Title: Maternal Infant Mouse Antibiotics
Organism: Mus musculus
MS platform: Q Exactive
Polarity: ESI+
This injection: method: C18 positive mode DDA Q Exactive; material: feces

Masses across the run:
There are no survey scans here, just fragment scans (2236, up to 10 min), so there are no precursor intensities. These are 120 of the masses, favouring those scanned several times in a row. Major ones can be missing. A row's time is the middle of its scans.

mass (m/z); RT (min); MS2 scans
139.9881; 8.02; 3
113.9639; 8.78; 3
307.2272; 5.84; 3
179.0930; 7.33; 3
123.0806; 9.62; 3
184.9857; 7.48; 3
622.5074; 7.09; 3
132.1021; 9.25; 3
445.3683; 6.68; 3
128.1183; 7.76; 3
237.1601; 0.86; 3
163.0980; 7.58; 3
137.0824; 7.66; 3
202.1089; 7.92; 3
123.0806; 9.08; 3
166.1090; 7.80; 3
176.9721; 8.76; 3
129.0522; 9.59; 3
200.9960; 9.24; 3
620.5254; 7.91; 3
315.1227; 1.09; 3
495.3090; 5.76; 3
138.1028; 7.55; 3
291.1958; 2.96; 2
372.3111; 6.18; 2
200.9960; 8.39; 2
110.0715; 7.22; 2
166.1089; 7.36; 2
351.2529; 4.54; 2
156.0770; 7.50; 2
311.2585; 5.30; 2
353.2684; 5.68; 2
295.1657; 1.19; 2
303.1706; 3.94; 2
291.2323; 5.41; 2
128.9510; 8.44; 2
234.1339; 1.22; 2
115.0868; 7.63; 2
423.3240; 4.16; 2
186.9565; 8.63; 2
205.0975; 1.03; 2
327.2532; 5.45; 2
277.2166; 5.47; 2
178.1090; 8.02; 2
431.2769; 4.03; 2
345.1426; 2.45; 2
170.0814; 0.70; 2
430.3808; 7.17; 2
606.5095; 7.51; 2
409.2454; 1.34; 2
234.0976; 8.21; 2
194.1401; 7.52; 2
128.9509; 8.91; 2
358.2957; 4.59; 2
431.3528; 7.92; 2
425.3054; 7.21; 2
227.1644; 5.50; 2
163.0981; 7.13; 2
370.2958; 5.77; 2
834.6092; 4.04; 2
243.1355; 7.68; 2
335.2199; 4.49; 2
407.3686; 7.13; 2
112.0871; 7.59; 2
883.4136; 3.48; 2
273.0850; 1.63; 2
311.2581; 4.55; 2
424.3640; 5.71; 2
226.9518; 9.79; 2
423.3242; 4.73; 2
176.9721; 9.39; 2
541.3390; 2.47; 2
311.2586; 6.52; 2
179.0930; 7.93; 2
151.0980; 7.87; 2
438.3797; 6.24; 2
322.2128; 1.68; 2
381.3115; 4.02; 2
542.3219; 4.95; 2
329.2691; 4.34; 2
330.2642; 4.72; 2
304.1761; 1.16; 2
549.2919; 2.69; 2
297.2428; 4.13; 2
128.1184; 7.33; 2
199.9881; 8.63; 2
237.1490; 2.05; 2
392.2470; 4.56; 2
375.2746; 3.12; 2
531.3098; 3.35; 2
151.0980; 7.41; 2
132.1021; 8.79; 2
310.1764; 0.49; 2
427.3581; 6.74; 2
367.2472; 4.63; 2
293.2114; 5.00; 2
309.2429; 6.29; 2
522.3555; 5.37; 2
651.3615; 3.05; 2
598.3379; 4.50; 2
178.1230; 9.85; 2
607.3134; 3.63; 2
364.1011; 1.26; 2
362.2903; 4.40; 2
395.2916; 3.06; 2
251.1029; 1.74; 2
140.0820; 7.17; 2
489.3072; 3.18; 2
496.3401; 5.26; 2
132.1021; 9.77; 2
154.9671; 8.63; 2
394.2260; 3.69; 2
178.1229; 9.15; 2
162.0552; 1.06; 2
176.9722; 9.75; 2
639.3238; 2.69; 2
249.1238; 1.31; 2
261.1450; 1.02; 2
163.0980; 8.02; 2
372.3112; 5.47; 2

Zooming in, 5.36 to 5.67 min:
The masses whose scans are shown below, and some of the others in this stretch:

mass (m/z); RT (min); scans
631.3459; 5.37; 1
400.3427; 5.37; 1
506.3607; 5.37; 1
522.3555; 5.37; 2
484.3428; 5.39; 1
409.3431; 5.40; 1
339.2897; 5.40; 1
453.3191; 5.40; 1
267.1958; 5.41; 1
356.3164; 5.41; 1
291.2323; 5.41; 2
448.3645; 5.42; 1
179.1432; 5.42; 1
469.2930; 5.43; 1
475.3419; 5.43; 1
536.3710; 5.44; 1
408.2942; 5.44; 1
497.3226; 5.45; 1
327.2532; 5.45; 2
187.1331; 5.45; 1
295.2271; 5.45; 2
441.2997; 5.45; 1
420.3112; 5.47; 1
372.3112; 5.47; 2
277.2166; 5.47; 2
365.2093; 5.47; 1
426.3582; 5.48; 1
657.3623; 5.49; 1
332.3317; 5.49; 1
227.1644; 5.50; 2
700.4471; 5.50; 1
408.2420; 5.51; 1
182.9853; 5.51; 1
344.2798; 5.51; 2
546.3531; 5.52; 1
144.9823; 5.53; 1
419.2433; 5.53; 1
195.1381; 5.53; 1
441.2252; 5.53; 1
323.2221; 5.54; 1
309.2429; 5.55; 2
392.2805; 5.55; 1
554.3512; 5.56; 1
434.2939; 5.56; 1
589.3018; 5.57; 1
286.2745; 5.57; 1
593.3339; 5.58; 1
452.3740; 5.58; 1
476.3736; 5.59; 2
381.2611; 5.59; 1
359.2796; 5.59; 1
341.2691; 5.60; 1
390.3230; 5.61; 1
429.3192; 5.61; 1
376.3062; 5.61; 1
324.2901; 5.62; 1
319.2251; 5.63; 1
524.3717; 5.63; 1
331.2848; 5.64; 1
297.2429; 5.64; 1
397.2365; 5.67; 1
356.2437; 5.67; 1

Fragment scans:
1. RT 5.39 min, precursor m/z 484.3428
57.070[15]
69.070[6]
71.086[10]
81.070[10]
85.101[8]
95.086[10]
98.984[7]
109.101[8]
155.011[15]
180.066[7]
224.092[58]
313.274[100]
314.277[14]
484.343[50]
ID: Candidate ion formulas, none certain: C30H46NO4+ 0.73. Under C30H46NO4+: assigned ions: 313.274 C19H37O3+, 224.092 C11H14NO4+, 180.066 C9H10NO3+, 109.101 C8H13+, 95.086 C7H11+, 85.101 C6H13+, 81.070 C6H9+, 71.086 C5H11+, 69.070 C5H9+, 57.070 C4H9+.

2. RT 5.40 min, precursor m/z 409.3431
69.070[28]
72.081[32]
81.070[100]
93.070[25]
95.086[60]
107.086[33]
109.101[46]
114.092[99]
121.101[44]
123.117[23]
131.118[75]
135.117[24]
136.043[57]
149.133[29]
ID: Ion C24H45N2O3+, likely [M+H]+ of C24H44N2O3; structure open.
Fragment ions: 149.133 C11H17+ | 131.118 C6H15N2O+ | 123.117 C9H15+ | 114.092 C6H12NO+ | 109.101 C8H13+ | 107.086 C8H11+ | 95.086 C7H11+ | 93.070 C7H9+ | 81.070 C6H9+ | 72.081 C4H10N+ | 69.070 C5H9+

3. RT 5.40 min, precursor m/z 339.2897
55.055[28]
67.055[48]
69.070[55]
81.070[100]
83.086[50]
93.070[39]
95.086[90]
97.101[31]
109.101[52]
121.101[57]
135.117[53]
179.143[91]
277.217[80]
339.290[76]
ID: The ion is C21H39O3+.
Fragment ions: 339.290 C21H39O3+ (precursor) | 277.217 C18H29O2+ | 179.143 C12H19O+ | 109.101 C8H13+ | 97.101 C7H13+ | 95.086 C7H11+ | 93.070 C7H9+ | 83.086 C6H11+ | 81.070 C6H9+ | 69.070 C5H9+ | 67.055 C5H7+ | 55.055 C4H7+

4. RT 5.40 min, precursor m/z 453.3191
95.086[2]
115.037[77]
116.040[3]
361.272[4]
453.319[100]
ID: Ion C24H46NaO6+, likely [M+Na]+ of C24H46O6; structure open.
Fragment ions: 453.319 C24H46NaO6+ (precursor) | 361.272 C21H38NaO3+ (loss of C3H8O3) | 115.037 C3H8NaO3+

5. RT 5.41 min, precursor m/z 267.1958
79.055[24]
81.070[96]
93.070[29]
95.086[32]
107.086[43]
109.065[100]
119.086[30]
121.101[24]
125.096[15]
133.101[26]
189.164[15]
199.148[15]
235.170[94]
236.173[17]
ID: Tentatively the lipid FA 15:3;O methyl ester (C16H26O3, [M+H]+).
Fragment ions: 235.170 C15H23O2+ (loss of CH4O) | 199.148 C15H19+ | 189.164 C14H21+ (loss of C2H6O3) | 125.096 C8H13O+ | 119.086 C9H11+ | 109.065 C7H9O+ | 107.086 C8H11+ | 95.086 C7H11+ | 93.070 C7H9+ | 81.070 C6H9+ | 79.055 C6H7+

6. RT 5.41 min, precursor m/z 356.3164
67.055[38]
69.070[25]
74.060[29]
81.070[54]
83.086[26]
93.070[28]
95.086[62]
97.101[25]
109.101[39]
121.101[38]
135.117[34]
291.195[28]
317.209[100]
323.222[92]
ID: The ion is C21H42NO3+.
Fragment ions: 109.101 C8H13+ | 97.101 C7H13+ | 95.086 C7H11+ | 93.070 C7H9+ | 83.086 C6H11+ | 81.070 C6H9+ | 69.070 C5H9+ | 67.055 C5H7+

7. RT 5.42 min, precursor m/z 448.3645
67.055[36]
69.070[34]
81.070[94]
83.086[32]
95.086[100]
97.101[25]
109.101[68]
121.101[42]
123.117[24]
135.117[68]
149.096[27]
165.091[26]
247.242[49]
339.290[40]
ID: Comes out with scan 4, and together they fit one molecule, C24H46O6, as [M+Na]+ there and [M+NH4]+ here. That would make the ion C24H50NO6+.
Fragment ions: 339.290 C21H39O3+ | 165.091 C10H13O2+ | 149.096 C10H13O+ | 123.117 C9H15+ | 109.101 C8H13+ | 97.101 C7H13+ | 95.086 C7H11+ | 83.086 C6H11+ | 81.070 C6H9+ | 69.070 C5H9+ | 67.055 C5H7+

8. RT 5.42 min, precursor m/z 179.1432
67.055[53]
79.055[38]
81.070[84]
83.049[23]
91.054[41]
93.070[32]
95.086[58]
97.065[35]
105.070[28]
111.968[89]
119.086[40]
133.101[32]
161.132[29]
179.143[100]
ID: The ion is C12H19O+.
Fragment ions: 179.143 C12H19O+ (precursor) | 161.132 C12H17+ (loss of H2O) | 119.086 C9H11+ (loss of C3H8O) | 105.070 C8H9+ (loss of C4H10O) | 97.065 C6H9O+ (loss of C6H10) | 95.086 C7H11+ (loss of C5H8O) | 93.070 C7H9+ (loss of C5H10O) | 91.054 C7H7+ (loss of C5H12O) | 83.049 C5H7O+ (loss of C7H12) | 81.070 C6H9+ (loss of C6H10O) | 79.055 C6H7+ | 67.055 C5H7+

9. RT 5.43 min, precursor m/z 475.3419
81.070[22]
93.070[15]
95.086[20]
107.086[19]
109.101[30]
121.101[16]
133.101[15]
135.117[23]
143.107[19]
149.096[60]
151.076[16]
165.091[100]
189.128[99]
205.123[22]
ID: Ion formula probably C29H47O5+.
Fragment ions: 205.123 C13H17O2+ | 189.128 C13H17O+ | 165.091 C10H13O2+ | 151.076 C9H11O2+ | 149.096 C10H13O+ | 143.107 C8H15O2+ | 109.101 C8H13+ | 107.086 C8H11+ | 95.086 C7H11+ | 93.070 C7H9+ | 81.070 C6H9+

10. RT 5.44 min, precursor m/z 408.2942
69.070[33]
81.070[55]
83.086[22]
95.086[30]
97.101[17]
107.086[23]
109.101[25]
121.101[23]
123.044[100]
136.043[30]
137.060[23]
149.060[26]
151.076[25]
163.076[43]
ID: Ion C24H42NO2S+, likely [M+H]+ of C24H41NO2S; structure open. Class: Prenol lipids. A better scan would help confirm this.
Fragment ions: 163.076 C10H11O2+ | 151.076 C9H11O2+ | 149.060 C9H9O2+ | 137.060 C8H9O2+ | 136.043 C4H10NO2S+ | 123.044 C7H7O2+ | 109.101 C8H13+ | 107.086 C8H11+ | 97.101 C7H13+ | 95.086 C7H11+ | 83.086 C6H11+ | 81.070 C6H9+ | 69.070 C5H9+
Ranked candidates for C24H41NO2S [M+H]+: COC(=O)C(N)CSCC=C(C)CCC=C(C)CCC=C(C)CCC=C(C)C, p=0.30 | COC(=O)C(CS)NCC=C(C)CCC=C(C)CCC=C(C)CCC=C(C)C, p=0.03 | COC(=O)C(N)CSC(C=C(C)CCC=C(C)C)CC=C(C)CCC=C(C)C, p=0.03 | something else, p=0.64

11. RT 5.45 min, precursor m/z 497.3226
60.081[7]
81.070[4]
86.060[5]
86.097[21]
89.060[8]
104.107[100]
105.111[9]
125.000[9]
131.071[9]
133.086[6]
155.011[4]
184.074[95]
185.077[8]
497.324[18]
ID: Small ions: 131.071 C6H11O3+, 104.107 C5H14NO+, 89.060 C4H9O2+, 86.097 C5H12N+, 60.081 C3H10N+. Often a marker: 104.107 (choline); isomers are possible.

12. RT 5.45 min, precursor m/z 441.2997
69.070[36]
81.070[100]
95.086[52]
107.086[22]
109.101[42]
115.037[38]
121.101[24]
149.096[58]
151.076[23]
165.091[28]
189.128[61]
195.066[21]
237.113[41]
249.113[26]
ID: Ion formula probably C28H41O4+. This ion alone may not settle the call.
Fragment ions: 249.113 C14H17O4+ | 237.113 C13H17O4+ | 195.066 C10H11O4+ | 189.128 C13H17O+ | 165.091 C10H13O2+ | 151.076 C9H11O2+ | 149.096 C10H13O+ | 109.101 C8H13+ | 107.086 C8H11+ | 95.086 C7H11+ | 81.070 C6H9+ | 69.070 C5H9+

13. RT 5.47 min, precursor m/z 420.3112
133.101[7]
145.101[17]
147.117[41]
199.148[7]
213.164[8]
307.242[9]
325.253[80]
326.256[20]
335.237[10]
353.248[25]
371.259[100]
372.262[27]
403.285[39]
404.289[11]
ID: The ion is C25H42NO4+. Class: Steroids and steroid derivatives.
Fragment ions: 403.285 C25H39O4+ (loss of NH3) | 371.259 C24H35O3+ | 353.248 C24H33O2+ | 335.237 C24H31O+ | 325.253 C23H33O+ | 307.242 C23H31+ | 213.164 C16H21+ | 199.148 C15H19+ | 147.117 C11H15+ | 145.101 C11H13+

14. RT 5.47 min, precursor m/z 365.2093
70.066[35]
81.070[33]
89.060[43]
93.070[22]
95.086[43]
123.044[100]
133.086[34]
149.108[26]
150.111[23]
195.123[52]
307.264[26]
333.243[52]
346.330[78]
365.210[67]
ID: Small ions: 149.108 C9H13N2+, 123.044 C7H7O2+, 95.086 C7H11+, 93.070 C7H9+, 89.060 C4H9O2+, 81.070 C6H9+, 70.066 C4H8N+. Often a marker: 89.060 (polyethylene glycol unit), 70.066 (proline immonium); isomers are possible.

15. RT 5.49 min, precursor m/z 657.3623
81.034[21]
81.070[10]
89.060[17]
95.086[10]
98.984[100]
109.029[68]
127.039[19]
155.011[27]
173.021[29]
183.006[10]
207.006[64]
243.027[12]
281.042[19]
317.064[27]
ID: Small ions: 127.039 C6H7O3+, 109.029 C6H5O2+, 95.086 C7H11+, 89.060 C4H9O2+, 81.070 C6H9+, 81.034 C5H5O+. Often a marker: 89.060 (polyethylene glycol unit); isomers are possible. Candidate ion formulas, none certain: C30H58O13P+ 0.24.

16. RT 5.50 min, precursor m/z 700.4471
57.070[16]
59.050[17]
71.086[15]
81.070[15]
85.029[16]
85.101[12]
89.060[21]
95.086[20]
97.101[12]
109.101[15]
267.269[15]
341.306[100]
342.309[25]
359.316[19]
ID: Ion formula probably C33H66NO14+.
Fragment ions: 359.316 C21H43O4+ | 341.306 C21H41O3+ | 267.269 C18H35O+ | 109.101 C8H13+ | 97.101 C7H13+ | 95.086 C7H11+ | 89.060 C4H9O2+ | 85.101 C6H13+ | 85.029 C4H5O2+ | 81.070 C6H9+ | 71.086 C5H11+ | 59.050 C3H7O+ | 57.070 C4H9+

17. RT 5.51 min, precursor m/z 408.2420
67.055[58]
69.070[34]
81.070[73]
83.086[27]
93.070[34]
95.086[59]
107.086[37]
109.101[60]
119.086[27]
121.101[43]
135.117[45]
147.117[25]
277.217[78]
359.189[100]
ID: Ion C19H38NO6S+, likely [M+NH4]+ of C19H34O6S; structure open. A better scan would help confirm this.
Fragment ions: 359.189 C18H31O5S+ | 277.217 C18H29O2+ | 147.117 C11H15+ | 119.086 C9H11+ | 109.101 C8H13+ | 107.086 C8H11+ | 95.086 C7H11+ | 93.070 C7H9+ | 83.086 C6H11+ | 81.070 C6H9+ | 69.070 C5H9+ | 67.055 C5H7+

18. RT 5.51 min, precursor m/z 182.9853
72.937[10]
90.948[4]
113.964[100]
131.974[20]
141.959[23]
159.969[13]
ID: Reads as inorganic or metal-containing ion.

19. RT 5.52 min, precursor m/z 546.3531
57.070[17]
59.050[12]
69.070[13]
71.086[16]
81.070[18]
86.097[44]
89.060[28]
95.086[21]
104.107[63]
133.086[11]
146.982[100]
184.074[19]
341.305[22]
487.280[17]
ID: Ion C26H54NNaO7P+, likely [M+Na]+ of C26H54NO7P; structure open. Class: Glycerophospholipids.
Fragment ions: 487.280 C23H45NaO7P+ (loss of C3H9N) | 341.305 C21H41O3+ | 146.982 C2H5NaO4P+ | 104.107 C5H14NO+ | 95.086 C7H11+ | 86.097 C5H12N+ | 81.070 C6H9+ | 71.086 C5H11+ | 69.070 C5H9+ | 59.050 C3H7O+ | 57.070 C4H9+

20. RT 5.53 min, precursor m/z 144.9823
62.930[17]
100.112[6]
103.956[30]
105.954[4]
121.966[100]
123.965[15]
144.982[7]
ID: Reads as inorganic or metal-containing ion.

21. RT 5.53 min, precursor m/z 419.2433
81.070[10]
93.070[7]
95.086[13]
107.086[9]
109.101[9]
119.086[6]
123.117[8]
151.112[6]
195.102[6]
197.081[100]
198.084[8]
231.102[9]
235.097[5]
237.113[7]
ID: The ion is C24H35O6+. Class: Prenol lipids.
Fragment ions: 237.113 C13H17O4+ | 235.097 C13H15O4+ | 231.102 C14H15O3+ | 197.081 C10H13O4+ | 195.102 C11H15O3+ | 151.112 C10H15O+ | 123.117 C9H15+ | 119.086 C9H11+ | 109.101 C8H13+ | 107.086 C8H11+ | 95.086 C7H11+ | 93.070 C7H9+ | 81.070 C6H9+

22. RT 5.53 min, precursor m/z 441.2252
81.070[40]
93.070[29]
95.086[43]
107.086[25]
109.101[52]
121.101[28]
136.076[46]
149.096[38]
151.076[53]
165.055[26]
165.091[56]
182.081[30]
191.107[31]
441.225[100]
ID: Small ions: 165.091 C10H13O2+, 151.076 C9H11O2+, 149.096 C10H13O+, 136.076 C8H10NO+, 109.101 C8H13+, 107.086 C8H11+, 95.086 C7H11+, 93.070 C7H9+, 81.070 C6H9+. Often a marker: 136.076 (tyrosine immonium); isomers are possible.

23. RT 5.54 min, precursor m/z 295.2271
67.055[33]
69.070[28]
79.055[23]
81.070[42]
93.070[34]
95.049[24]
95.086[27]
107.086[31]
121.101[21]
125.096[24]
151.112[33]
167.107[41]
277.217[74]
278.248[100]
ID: Ion C18H31O3+, likely [M+H]+ of C18H30O3; structure open.
Fragment ions: 277.217 C18H29O2+ (loss of H2O) | 167.107 C10H15O2+ | 151.112 C10H15O+ | 125.096 C8H13O+ | 107.086 C8H11+ | 95.086 C7H11+ | 95.049 C6H7O+ | 93.070 C7H9+ | 81.070 C6H9+ | 79.055 C6H7+ | 69.070 C5H9+ | 67.055 C5H7+

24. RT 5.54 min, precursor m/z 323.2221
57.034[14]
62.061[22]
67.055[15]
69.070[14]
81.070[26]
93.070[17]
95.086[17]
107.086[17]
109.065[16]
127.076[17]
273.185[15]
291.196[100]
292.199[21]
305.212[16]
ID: The ion is C19H31O4+.
Fragment ions: 305.212 C19H29O3+ (loss of H2O) | 291.196 C18H27O3+ (loss of CH4O) | 273.185 C18H25O2+ | 127.076 C7H11O2+ | 109.065 C7H9O+ | 107.086 C8H11+ | 95.086 C7H11+ | 93.070 C7H9+ | 81.070 C6H9+ | 69.070 C5H9+ | 67.055 C5H7+ | 57.034 C3H5O+

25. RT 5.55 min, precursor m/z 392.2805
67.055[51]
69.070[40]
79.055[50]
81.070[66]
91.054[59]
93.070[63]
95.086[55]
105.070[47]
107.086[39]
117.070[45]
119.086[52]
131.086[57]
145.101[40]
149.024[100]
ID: Ion C23H38NO4+, likely [M+NH4]+ of C23H34O4; structure open.
Fragment ions: 149.024 C8H5O3+ | 145.101 C11H13+ | 131.086 C10H11+ | 119.086 C9H11+ | 117.070 C9H9+ | 107.086 C8H11+ | 105.070 C8H9+ | 95.086 C7H11+ | 93.070 C7H9+ | 91.054 C7H7+ | 81.070 C6H9+ | 79.055 C6H7+ | 69.070 C5H9+ | 67.055 C5H7+

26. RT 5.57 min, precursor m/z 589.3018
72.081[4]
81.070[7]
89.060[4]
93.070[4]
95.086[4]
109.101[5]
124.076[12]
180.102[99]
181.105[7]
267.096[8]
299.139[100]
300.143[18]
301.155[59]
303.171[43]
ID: Tentatively C=CC1=C(C)C(Cc2[nH]c(Cc3[nH]c(C=C4NC(=O)C(C)=C4CC)c(C)c3CCC(=O)O)c(CCC(=O)O)c2C)NC1=O or a related isomer (C33H40N4O6, [M+H]+). Class: Tetrapyrroles and derivatives.
Fragment ions: 303.171 C17H23N2O3+ | 301.155 C17H21N2O3+ | 299.139 C17H19N2O3+ | 180.102 C10H14NO2+ | 124.076 C7H10NO+ | 109.101 C8H13+ | 95.086 C7H11+ | 93.070 C7H9+ | 81.070 C6H9+ | 72.081 C4H10N+

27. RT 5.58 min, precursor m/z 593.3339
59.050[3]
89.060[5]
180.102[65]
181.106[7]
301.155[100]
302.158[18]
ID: The ion is C33H45N4O6+. Class: Tetrapyrroles and derivatives.
Fragment ions: 301.155 C17H21N2O3+ | 180.102 C10H14NO2+

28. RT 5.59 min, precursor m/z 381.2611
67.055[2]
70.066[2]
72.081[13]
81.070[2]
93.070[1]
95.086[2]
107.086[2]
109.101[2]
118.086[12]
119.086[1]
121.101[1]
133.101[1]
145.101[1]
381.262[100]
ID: Small ions: 145.101 C11H13+, 119.086 C9H11+, 118.086 C5H12NO2+, 109.101 C8H13+, 107.086 C8H11+, 95.086 C7H11+, 93.070 C7H9+, 81.070 C6H9+, 72.081 C4H10N+, 70.066 C4H8N+, 67.055 C5H7+. Often a marker: 70.066 (proline immonium); isomers are possible.

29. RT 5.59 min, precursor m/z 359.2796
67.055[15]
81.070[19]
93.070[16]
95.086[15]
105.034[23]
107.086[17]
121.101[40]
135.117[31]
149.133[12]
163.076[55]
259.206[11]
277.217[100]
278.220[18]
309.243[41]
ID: Ion C20H39O5+, likely [M+H]+ of C20H38O5; structure open. Class: Fatty Acyls.
Fragment ions: 309.243 C19H33O3+ | 277.217 C18H29O2+ | 259.206 C18H27O+ | 163.076 C10H11O2+ | 149.133 C11H17+ | 107.086 C8H11+ | 105.034 C7H5O+ | 95.086 C7H11+ | 93.070 C7H9+ | 81.070 C6H9+ | 67.055 C5H7+

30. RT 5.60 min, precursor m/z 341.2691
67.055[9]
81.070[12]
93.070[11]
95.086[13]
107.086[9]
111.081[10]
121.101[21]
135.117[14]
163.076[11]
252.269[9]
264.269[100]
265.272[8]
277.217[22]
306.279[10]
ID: Ion C20H37O4+, likely [M+H]+ of C20H36O4; structure open.
Fragment ions: 277.217 C18H29O2+ | 163.076 C10H11O2+ | 111.081 C7H11O+ | 107.086 C8H11+ | 95.086 C7H11+ | 93.070 C7H9+ | 81.070 C6H9+ | 67.055 C5H7+

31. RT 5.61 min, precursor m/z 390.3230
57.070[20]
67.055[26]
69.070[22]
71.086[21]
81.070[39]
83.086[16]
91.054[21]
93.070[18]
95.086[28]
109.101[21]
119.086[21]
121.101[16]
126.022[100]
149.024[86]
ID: Ion C21H44NO5+, likely [M+NH4]+ of C21H40O5; structure open. A better scan would help confirm this.
Fragment ions: 119.086 C9H11+ | 109.101 C8H13+ | 95.086 C7H11+ | 93.070 C7H9+ | 91.054 C7H7+ | 83.086 C6H11+ | 81.070 C6H9+ | 71.086 C5H11+ | 69.070 C5H9+ | 67.055 C5H7+ | 57.070 C4H9+

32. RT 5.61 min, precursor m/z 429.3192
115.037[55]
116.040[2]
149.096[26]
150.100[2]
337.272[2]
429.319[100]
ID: Ion C22H46NaO6+, likely [M+Na]+ of C22H46O6; structure open.
Fragment ions: 429.319 C22H46NaO6+ (precursor) | 149.096 C10H13O+ | 115.037 C3H8NaO3+

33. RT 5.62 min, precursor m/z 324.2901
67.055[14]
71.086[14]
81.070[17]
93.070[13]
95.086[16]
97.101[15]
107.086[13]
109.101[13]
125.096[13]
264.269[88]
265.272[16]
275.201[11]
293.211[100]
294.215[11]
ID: Likely the lipid Cer 20:1;O2 (C20H39NO3, [M+H-H2O]+).
Fragment ions: 264.269 C18H34N+ (loss of C2H4O2) | 125.096 C8H13O+ | 109.101 C8H13+ | 107.086 C8H11+ | 97.101 C7H13+ | 95.086 C7H11+ | 93.070 C7H9+ | 81.070 C6H9+ | 71.086 C5H11+ | 67.055 C5H7+

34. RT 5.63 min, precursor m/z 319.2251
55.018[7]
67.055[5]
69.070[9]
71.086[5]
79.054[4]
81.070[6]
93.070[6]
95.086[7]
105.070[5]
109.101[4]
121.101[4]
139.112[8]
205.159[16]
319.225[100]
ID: Ion formula probably C18H32NaO3+.
Fragment ions: 319.225 C18H32NaO3+ (precursor) | 205.159 C14H21O+ | 139.112 C9H15O+ | 109.101 C8H13+ | 105.070 C8H9+ | 95.086 C7H11+ | 93.070 C7H9+ | 81.070 C6H9+ | 79.054 C6H7+ | 71.086 C5H11+ | 69.070 C5H9+ | 67.055 C5H7+ | 55.018 C3H3O+

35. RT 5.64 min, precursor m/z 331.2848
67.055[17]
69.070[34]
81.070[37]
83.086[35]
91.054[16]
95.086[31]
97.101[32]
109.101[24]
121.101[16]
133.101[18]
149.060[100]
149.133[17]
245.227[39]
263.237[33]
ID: Ion C19H39O4+, likely [M+H]+ of C19H38O4; structure open. Class: Fatty Acyls.
Fragment ions: 263.237 C18H31O+ | 245.227 C18H29+ | 149.133 C11H17+ | 109.101 C8H13+ | 97.101 C7H13+ | 95.086 C7H11+ | 91.054 C7H7+ | 83.086 C6H11+ | 81.070 C6H9+ | 69.070 C5H9+ | 67.055 C5H7+
Ranked candidates for C19H38O4 [M+H]+: methyl 9,18-dihydroxyoctadecanoate, COC(=O)CCCCCCCC(O)CCCCCCCCCO, p=0.14 | methyl 10,18-dihydroxyoctadecanoate, COC(=O)CCCCCCCCC(O)CCCCCCCCO, p=0.13 | methyl 9,10-dihydroxyoctadecanoate, CCCCCCCCC(O)C(O)CCCCCCCC(=O)OC, p=0.04 | something else, p=0.69

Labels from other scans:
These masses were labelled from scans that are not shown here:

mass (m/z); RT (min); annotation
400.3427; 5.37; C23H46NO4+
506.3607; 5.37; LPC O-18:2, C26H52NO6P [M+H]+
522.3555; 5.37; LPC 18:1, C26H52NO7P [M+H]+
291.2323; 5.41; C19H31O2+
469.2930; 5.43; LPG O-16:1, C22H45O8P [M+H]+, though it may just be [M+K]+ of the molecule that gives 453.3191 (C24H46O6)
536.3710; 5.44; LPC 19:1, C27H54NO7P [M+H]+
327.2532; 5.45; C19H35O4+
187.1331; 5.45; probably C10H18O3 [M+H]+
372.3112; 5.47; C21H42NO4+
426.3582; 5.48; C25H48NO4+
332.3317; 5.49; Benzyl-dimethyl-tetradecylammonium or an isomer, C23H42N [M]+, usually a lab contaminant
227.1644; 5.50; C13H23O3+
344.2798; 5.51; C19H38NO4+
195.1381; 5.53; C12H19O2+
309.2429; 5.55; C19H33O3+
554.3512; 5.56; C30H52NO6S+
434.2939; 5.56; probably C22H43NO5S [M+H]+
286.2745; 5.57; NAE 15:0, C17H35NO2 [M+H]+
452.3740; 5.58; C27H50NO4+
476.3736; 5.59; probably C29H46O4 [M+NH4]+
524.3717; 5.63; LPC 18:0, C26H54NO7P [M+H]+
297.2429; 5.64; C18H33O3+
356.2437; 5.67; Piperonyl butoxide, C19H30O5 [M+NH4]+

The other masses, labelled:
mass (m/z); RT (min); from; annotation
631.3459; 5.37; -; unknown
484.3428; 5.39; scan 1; unknown
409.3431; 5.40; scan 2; probably C24H44N2O3 [M+H]+
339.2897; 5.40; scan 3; C21H39O3+
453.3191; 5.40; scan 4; probably C24H46O6 [M+Na]+
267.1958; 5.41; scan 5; tentatively FA 15:3;O methyl ester, C16H26O3 [M+H]+
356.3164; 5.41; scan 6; C21H42NO3+
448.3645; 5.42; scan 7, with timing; probably [M+NH4]+ of the molecule that gives 453.3191 (C24H46O6)
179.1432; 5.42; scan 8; C12H19O+
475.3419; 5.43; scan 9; tentatively C29H47O5+
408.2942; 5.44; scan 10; probably C24H41NO2S [M+H]+
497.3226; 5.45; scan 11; unknown
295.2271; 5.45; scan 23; probably C18H30O3 [M+H]+
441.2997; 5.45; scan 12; tentatively C28H41O4+
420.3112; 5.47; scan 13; C25H42NO4+
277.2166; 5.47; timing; probably [M+H-H2O]+ of the molecule that gives 295.2271 (C18H30O3)
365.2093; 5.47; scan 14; unknown
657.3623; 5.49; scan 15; unknown
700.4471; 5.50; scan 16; tentatively C33H66NO14+
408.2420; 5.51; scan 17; probably C19H34O6S [M+NH4]+
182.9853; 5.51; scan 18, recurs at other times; probably an inorganic or metal-containing ion (perhaps background, or a peak's tail)
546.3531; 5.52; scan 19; probably C26H54NO7P [M+Na]+
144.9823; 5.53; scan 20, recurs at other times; probably an inorganic or metal-containing ion (perhaps background, or a peak's tail)
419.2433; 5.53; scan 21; C24H35O6+
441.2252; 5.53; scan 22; unknown
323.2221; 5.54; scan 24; C19H31O4+
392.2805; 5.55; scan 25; probably C23H34O4 [M+NH4]+
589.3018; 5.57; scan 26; tentatively C=CC1=C(C)C(Cc2[nH]c(Cc3[nH]c(C=C4NC(=O)C(C)=C4CC)c(C)c3CCC(=O)O)c(CCC(=O)O)c2C)NC1=O or an isomer, C33H40N4O6 [M+H]+
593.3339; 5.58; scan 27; C33H45N4O6+
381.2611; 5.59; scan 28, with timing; probably [M+Na]+ of the molecule that gives 359.2796 (C20H38O5)
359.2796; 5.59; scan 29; probably C20H38O5 [M+H]+
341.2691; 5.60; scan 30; probably C20H36O4 [M+H]+
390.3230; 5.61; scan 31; probably C21H40O5 [M+NH4]+
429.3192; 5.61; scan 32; probably C22H46O6 [M+Na]+
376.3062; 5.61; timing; probably [M+NH4]+ of the molecule that gives 359.2796 (C20H38O5)
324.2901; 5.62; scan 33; likely Cer 20:1;O2, C20H39NO3 [M+H-H2O]+
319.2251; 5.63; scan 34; tentatively C18H32NaO3+
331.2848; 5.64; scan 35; probably C19H38O4 [M+H]+
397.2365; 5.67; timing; probably [M+K]+ of the molecule that gives 359.2796 (C20H38O5)

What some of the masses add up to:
- At 5.40 min, 2 masses probably come from one molecule, C24H46O6: 453.3191 [M+Na]+ and 448.3645 [M+NH4]+.
- At 5.45 min, 2 masses probably come from one molecule, C18H30O3: 295.2271 [M+H]+ and 277.2166 [M+H-H2O]+.
- At 5.59 min, 4 masses probably come from one molecule, C20H38O5: 359.2796 [M+H]+, 381.2611 [M+Na]+, 376.3062 [M+NH4]+ and 397.2365 [M+K]+.